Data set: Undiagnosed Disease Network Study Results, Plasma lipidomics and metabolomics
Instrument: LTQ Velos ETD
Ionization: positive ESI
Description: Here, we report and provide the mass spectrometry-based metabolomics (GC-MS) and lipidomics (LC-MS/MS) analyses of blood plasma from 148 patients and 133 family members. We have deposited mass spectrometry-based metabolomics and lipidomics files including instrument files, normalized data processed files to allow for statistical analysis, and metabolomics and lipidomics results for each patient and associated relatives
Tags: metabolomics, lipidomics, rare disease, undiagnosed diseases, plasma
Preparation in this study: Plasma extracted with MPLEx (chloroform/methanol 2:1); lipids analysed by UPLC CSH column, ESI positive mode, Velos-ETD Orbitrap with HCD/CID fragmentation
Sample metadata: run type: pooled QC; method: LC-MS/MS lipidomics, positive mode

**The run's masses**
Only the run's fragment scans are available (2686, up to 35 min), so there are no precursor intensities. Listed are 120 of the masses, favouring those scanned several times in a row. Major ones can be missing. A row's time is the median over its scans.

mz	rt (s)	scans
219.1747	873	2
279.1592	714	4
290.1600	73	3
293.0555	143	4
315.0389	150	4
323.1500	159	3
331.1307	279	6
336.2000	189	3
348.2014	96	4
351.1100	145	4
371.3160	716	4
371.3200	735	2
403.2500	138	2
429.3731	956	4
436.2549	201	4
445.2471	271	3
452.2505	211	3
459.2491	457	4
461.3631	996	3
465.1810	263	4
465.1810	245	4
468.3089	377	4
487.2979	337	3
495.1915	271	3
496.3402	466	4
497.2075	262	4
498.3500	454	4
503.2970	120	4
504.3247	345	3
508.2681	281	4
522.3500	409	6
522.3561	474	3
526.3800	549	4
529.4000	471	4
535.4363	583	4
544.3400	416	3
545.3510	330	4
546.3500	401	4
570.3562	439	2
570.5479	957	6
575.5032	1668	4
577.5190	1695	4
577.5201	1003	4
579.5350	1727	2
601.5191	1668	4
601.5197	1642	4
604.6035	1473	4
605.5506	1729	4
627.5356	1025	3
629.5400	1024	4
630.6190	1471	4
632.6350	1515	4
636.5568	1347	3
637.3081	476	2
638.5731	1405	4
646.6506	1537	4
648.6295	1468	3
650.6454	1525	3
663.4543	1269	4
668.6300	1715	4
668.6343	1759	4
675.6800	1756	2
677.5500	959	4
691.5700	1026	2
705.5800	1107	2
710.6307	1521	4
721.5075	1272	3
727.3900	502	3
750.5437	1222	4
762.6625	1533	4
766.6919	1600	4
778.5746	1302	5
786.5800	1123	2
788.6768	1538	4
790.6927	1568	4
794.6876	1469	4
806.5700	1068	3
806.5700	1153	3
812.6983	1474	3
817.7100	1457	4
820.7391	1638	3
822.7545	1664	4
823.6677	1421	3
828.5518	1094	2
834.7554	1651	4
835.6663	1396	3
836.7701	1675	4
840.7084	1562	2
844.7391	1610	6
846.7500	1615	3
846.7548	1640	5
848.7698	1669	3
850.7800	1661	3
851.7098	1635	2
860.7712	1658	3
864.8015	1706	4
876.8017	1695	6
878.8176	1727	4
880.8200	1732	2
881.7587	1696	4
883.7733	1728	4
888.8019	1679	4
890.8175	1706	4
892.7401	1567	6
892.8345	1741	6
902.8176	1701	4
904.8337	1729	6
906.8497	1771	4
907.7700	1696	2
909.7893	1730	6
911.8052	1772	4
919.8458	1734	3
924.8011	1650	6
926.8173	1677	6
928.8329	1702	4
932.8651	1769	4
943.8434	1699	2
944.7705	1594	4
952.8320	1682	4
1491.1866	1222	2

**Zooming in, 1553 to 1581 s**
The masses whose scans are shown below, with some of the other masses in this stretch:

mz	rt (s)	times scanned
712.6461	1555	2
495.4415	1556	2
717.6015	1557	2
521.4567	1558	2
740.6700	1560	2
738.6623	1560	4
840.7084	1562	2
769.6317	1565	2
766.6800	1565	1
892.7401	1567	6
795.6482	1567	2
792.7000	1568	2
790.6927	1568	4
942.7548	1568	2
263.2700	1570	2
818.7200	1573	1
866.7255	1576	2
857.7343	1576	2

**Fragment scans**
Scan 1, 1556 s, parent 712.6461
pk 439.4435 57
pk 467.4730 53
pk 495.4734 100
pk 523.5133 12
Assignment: Composition C43H86NO6+; not identified further. This scan alone may not settle the call.

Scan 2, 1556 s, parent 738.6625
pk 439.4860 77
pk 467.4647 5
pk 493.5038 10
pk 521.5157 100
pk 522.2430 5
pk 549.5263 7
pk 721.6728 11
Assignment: Composition C45H88NO6+; not identified further. This scan alone may not settle the call.
Peak assignments: 549.5263 C36H69O3+

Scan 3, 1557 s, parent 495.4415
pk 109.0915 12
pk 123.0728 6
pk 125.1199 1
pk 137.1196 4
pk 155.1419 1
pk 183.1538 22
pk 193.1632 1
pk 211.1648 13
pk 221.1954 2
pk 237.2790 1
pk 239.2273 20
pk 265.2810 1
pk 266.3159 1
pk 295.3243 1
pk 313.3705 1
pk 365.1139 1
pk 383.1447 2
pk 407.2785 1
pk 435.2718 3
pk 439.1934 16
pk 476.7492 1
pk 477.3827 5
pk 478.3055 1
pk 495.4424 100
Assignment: Composition C31H59O4+; not identified further. This scan alone may not settle the call.

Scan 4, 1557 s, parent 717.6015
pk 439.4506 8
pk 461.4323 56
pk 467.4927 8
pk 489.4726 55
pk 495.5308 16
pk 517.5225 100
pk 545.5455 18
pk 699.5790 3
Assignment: Composition C43H82NaO6+; not identified further. This scan alone may not settle the call.

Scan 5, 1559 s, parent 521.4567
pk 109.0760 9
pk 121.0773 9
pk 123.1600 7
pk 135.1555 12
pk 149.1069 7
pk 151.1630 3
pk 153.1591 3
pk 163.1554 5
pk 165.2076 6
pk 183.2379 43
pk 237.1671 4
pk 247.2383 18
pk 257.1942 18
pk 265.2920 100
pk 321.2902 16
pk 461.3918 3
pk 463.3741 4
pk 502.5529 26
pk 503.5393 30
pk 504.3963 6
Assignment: Composition C33H61O4+; not identified further. This scan alone may not settle the call. Much of the strong signal is not assigned to this ion.

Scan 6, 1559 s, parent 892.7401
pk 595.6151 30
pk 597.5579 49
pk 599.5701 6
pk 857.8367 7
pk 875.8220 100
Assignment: Tentative composition C57H98NO6+. Much of the strong signal is not assigned to this ion.

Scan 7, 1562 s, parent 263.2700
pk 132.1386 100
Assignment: Tentative composition C14H35N2O2+.
Peak assignments: 132.1386 C7H18NO+

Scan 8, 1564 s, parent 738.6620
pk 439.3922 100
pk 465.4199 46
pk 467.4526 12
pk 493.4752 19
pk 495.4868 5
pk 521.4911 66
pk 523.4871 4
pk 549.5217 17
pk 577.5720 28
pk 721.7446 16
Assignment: Composition C45H88NO6+; not identified further. This scan alone may not settle the call.

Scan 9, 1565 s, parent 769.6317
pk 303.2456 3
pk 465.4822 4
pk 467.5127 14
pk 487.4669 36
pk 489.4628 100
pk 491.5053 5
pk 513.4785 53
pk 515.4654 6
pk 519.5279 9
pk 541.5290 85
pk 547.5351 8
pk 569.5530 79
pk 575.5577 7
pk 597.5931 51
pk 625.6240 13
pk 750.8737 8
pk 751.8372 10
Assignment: Likely formula C47H86O6 ([M+Na]+, ion C47H86NaO6+). This scan alone may not settle the call.
Peak assignments: 489.4628 C31H62NaO2+ | 569.5530 C36H73O4+ | 597.5931 C40H78NaO+ | 625.6240 C42H82NaO+

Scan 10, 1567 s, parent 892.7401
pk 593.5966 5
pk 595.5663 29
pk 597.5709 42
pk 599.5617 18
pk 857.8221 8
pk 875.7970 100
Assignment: Tentative composition C57H98NO6+. Much of the strong signal is not assigned to this ion.

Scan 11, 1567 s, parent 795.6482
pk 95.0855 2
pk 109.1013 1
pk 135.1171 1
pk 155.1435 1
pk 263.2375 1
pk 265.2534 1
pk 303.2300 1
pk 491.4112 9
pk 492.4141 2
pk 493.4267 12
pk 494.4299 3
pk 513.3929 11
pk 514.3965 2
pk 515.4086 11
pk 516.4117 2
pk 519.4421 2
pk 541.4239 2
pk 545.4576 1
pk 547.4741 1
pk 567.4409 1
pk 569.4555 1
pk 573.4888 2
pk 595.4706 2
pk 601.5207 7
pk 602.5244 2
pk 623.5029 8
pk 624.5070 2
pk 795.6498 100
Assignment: Tentative composition C49H88NaO6+.
Peak assignments: 95.0855 C7H11+ | 109.1013 C8H13+ | 135.1171 C10H15+ | 155.1435 C10H19O+ | 263.2375 C18H31O+ | 265.2534 C18H33O+ | 303.2300 C18H32NaO2+ | 491.4112 C31H55O4+ | 493.4267 C31H57O4+ | 519.4421 C33H59O4+ | 547.4741 C35H63O4+ | 567.4409 C35H60NaO4+ | 595.4706 C37H64NaO4+ | 623.5029 C39H68NaO4+ | 795.6498 C49H88NaO6+ (precursor)

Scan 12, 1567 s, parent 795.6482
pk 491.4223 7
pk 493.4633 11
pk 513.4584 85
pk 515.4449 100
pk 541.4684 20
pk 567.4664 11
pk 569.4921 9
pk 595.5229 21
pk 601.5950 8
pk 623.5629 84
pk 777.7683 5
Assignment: Likely formula C49H88O6 ([M+Na]+, ion C49H88NaO6+). This scan alone may not settle the call.
Peak assignments: 491.4223 C33H56NaO+ | 493.4633 C32H61O3+ | 601.5950 C41H77O2+ | 623.5629 C39H75O5+

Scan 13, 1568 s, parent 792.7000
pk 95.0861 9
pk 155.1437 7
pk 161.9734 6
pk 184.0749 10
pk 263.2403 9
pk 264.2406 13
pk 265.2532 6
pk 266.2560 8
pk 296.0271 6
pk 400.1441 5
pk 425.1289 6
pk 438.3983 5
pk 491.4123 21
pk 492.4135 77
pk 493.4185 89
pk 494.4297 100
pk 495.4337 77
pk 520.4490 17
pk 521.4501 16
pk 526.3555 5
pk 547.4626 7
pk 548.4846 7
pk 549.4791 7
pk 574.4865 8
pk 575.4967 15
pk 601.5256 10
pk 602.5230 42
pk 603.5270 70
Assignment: Tentative composition C49H92NO6+. The selected precursor is its M+2 isotope peak.

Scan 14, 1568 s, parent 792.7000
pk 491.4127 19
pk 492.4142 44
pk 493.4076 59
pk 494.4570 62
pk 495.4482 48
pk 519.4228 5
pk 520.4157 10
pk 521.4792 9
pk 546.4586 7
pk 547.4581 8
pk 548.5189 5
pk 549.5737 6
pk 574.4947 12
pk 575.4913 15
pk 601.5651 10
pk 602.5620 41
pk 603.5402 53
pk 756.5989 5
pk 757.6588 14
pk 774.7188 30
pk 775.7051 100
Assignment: Composition C49H92NO6+; not identified further. The selected precursor is its M+2 isotope peak.

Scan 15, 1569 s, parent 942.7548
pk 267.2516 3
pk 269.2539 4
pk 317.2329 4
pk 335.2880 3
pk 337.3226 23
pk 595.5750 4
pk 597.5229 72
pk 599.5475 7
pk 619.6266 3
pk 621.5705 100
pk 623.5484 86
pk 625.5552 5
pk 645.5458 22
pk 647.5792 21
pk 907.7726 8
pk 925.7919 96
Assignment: Tentative composition C61H100NO6+.
Peak assignments: 597.5229 C40H69O3+ | 645.5458 C41H73O5+ | 647.5792 C45H75O2+

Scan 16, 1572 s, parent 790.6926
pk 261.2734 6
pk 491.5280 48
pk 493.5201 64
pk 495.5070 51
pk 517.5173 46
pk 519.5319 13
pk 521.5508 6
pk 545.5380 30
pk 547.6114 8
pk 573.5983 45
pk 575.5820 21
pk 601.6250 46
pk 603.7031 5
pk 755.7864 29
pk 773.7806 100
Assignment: Elutes with scan 12, and the two masses fit one molecule, C49H88O6, as [M+Na]+ there and [M+NH4]+ here. The ion is then C49H92NO6+.

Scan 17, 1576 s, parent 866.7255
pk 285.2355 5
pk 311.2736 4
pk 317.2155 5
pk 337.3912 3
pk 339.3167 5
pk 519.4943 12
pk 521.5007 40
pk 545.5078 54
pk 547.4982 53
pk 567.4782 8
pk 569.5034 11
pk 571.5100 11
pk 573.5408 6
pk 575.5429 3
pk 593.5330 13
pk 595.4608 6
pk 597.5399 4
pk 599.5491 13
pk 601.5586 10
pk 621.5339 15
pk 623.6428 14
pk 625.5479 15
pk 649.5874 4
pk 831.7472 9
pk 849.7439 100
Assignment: Tentative composition C55H96NO6+.
Peak assignments: 519.4943 C38H63+ | 545.5078 C40H65+ | 547.4982 C35H65NO3+• | 567.4782 C38H63O3+ | 571.5100 C38H67O3+ | 573.5408 C42H69+ | 593.5330 C41H69O2+ | 601.5586 C40H73O3+ | 621.5339 C38H71NO5+•

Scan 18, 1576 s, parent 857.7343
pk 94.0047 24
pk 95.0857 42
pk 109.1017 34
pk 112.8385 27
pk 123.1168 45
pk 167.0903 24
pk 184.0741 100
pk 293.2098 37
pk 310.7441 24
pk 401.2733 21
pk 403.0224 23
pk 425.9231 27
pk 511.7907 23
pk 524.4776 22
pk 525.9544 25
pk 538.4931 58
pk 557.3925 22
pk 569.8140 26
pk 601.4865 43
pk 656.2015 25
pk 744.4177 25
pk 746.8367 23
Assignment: By mass alone: 123.1168 C9H15+, 109.1017 C8H13+, 95.0857 C7H11+. No confident formula. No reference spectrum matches.

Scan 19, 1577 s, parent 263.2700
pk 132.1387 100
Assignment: Tentative composition C14H35N2O2+.
Peak assignments: 132.1387 C7H18NO+

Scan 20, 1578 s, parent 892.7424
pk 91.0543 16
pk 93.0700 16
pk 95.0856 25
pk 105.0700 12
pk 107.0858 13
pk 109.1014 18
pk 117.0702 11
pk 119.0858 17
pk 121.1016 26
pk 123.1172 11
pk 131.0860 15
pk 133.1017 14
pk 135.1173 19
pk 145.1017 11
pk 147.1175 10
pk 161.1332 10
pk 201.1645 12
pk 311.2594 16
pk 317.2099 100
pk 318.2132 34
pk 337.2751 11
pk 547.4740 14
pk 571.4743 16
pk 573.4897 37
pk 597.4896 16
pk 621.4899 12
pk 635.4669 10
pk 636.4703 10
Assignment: Composition C57H98NO6+; not identified further.
Peak assignments: 91.0543 C7H7+ | 93.0700 C7H9+ | 95.0856 C7H11+ | 105.0700 C8H9+ | 107.0858 C8H11+ | 109.1014 C8H13+ | 117.0702 C9H9+ | 119.0858 C9H11+ | 121.1016 C9H13+ | 123.1172 C9H15+ | 131.0860 C10H11+ | 133.1017 C10H13+ | 135.1173 C10H15+ | 145.1017 C11H13+ | 147.1175 C11H15+ | 161.1332 C12H17+ | 201.1645 C15H21+ | 311.2594 C19H35O3+ | 337.2751 C21H37O3+ | 547.4740 C35H63O4+ | 571.4743 C37H63O4+ | 573.4897 C37H65O4+ | 597.4896 C39H65O4+ | 621.4899 C41H65O4+ | 635.4669 C41H63O5+

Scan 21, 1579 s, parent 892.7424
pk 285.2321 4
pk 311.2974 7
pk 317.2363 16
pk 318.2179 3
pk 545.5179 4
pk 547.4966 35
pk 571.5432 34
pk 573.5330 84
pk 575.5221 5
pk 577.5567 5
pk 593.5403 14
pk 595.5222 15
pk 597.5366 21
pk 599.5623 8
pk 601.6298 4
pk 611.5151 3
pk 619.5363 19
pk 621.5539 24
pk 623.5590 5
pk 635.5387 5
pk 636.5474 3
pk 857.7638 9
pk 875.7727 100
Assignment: Composition C57H98NO6+; not identified further. This scan alone may not settle the call.
Peak assignments: 317.2363 C20H31NO2+• | 571.5432 C39H71O2+ | 575.5221 C41H67O+ | 577.5567 C38H73O3+ | 599.5623 C37H75O5+ | 619.5363 C42H69NO2+• | 635.5387 C43H71O3+

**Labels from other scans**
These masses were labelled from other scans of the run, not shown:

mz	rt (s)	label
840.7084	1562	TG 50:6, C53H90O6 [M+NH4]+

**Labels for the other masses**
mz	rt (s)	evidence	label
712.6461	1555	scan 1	probably C43H86NO6+
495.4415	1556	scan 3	probably C31H59O4+
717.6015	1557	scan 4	probably C43H82NaO6+
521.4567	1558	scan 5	probably C33H61O4+ (the spectrum may be mixed)
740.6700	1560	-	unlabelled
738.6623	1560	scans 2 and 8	probably C45H88NO6+
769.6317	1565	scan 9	probably C47H86O6 [M+Na]+
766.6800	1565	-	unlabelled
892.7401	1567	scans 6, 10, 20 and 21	tentatively C57H98NO6+ (the spectrum may be mixed)
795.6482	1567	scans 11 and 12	probably C49H88O6 [M+Na]+
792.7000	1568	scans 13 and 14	perhaps an isotope peak of C49H92NO6+
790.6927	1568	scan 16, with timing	probably [M+NH4]+ of the molecule that gives 795.6482 (C49H88O6)
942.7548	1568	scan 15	tentatively C61H100NO6+
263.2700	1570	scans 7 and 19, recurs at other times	tentatively C14H35N2O2+ (perhaps background, or a peak's tail)
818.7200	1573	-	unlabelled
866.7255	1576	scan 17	tentatively C55H96NO6+
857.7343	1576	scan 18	unlabelled

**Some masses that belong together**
- At 1567 s, 2 masses probably come from one molecule, C49H88O6: 795.6482 [M+Na]+ and 790.6927 [M+NH4]+.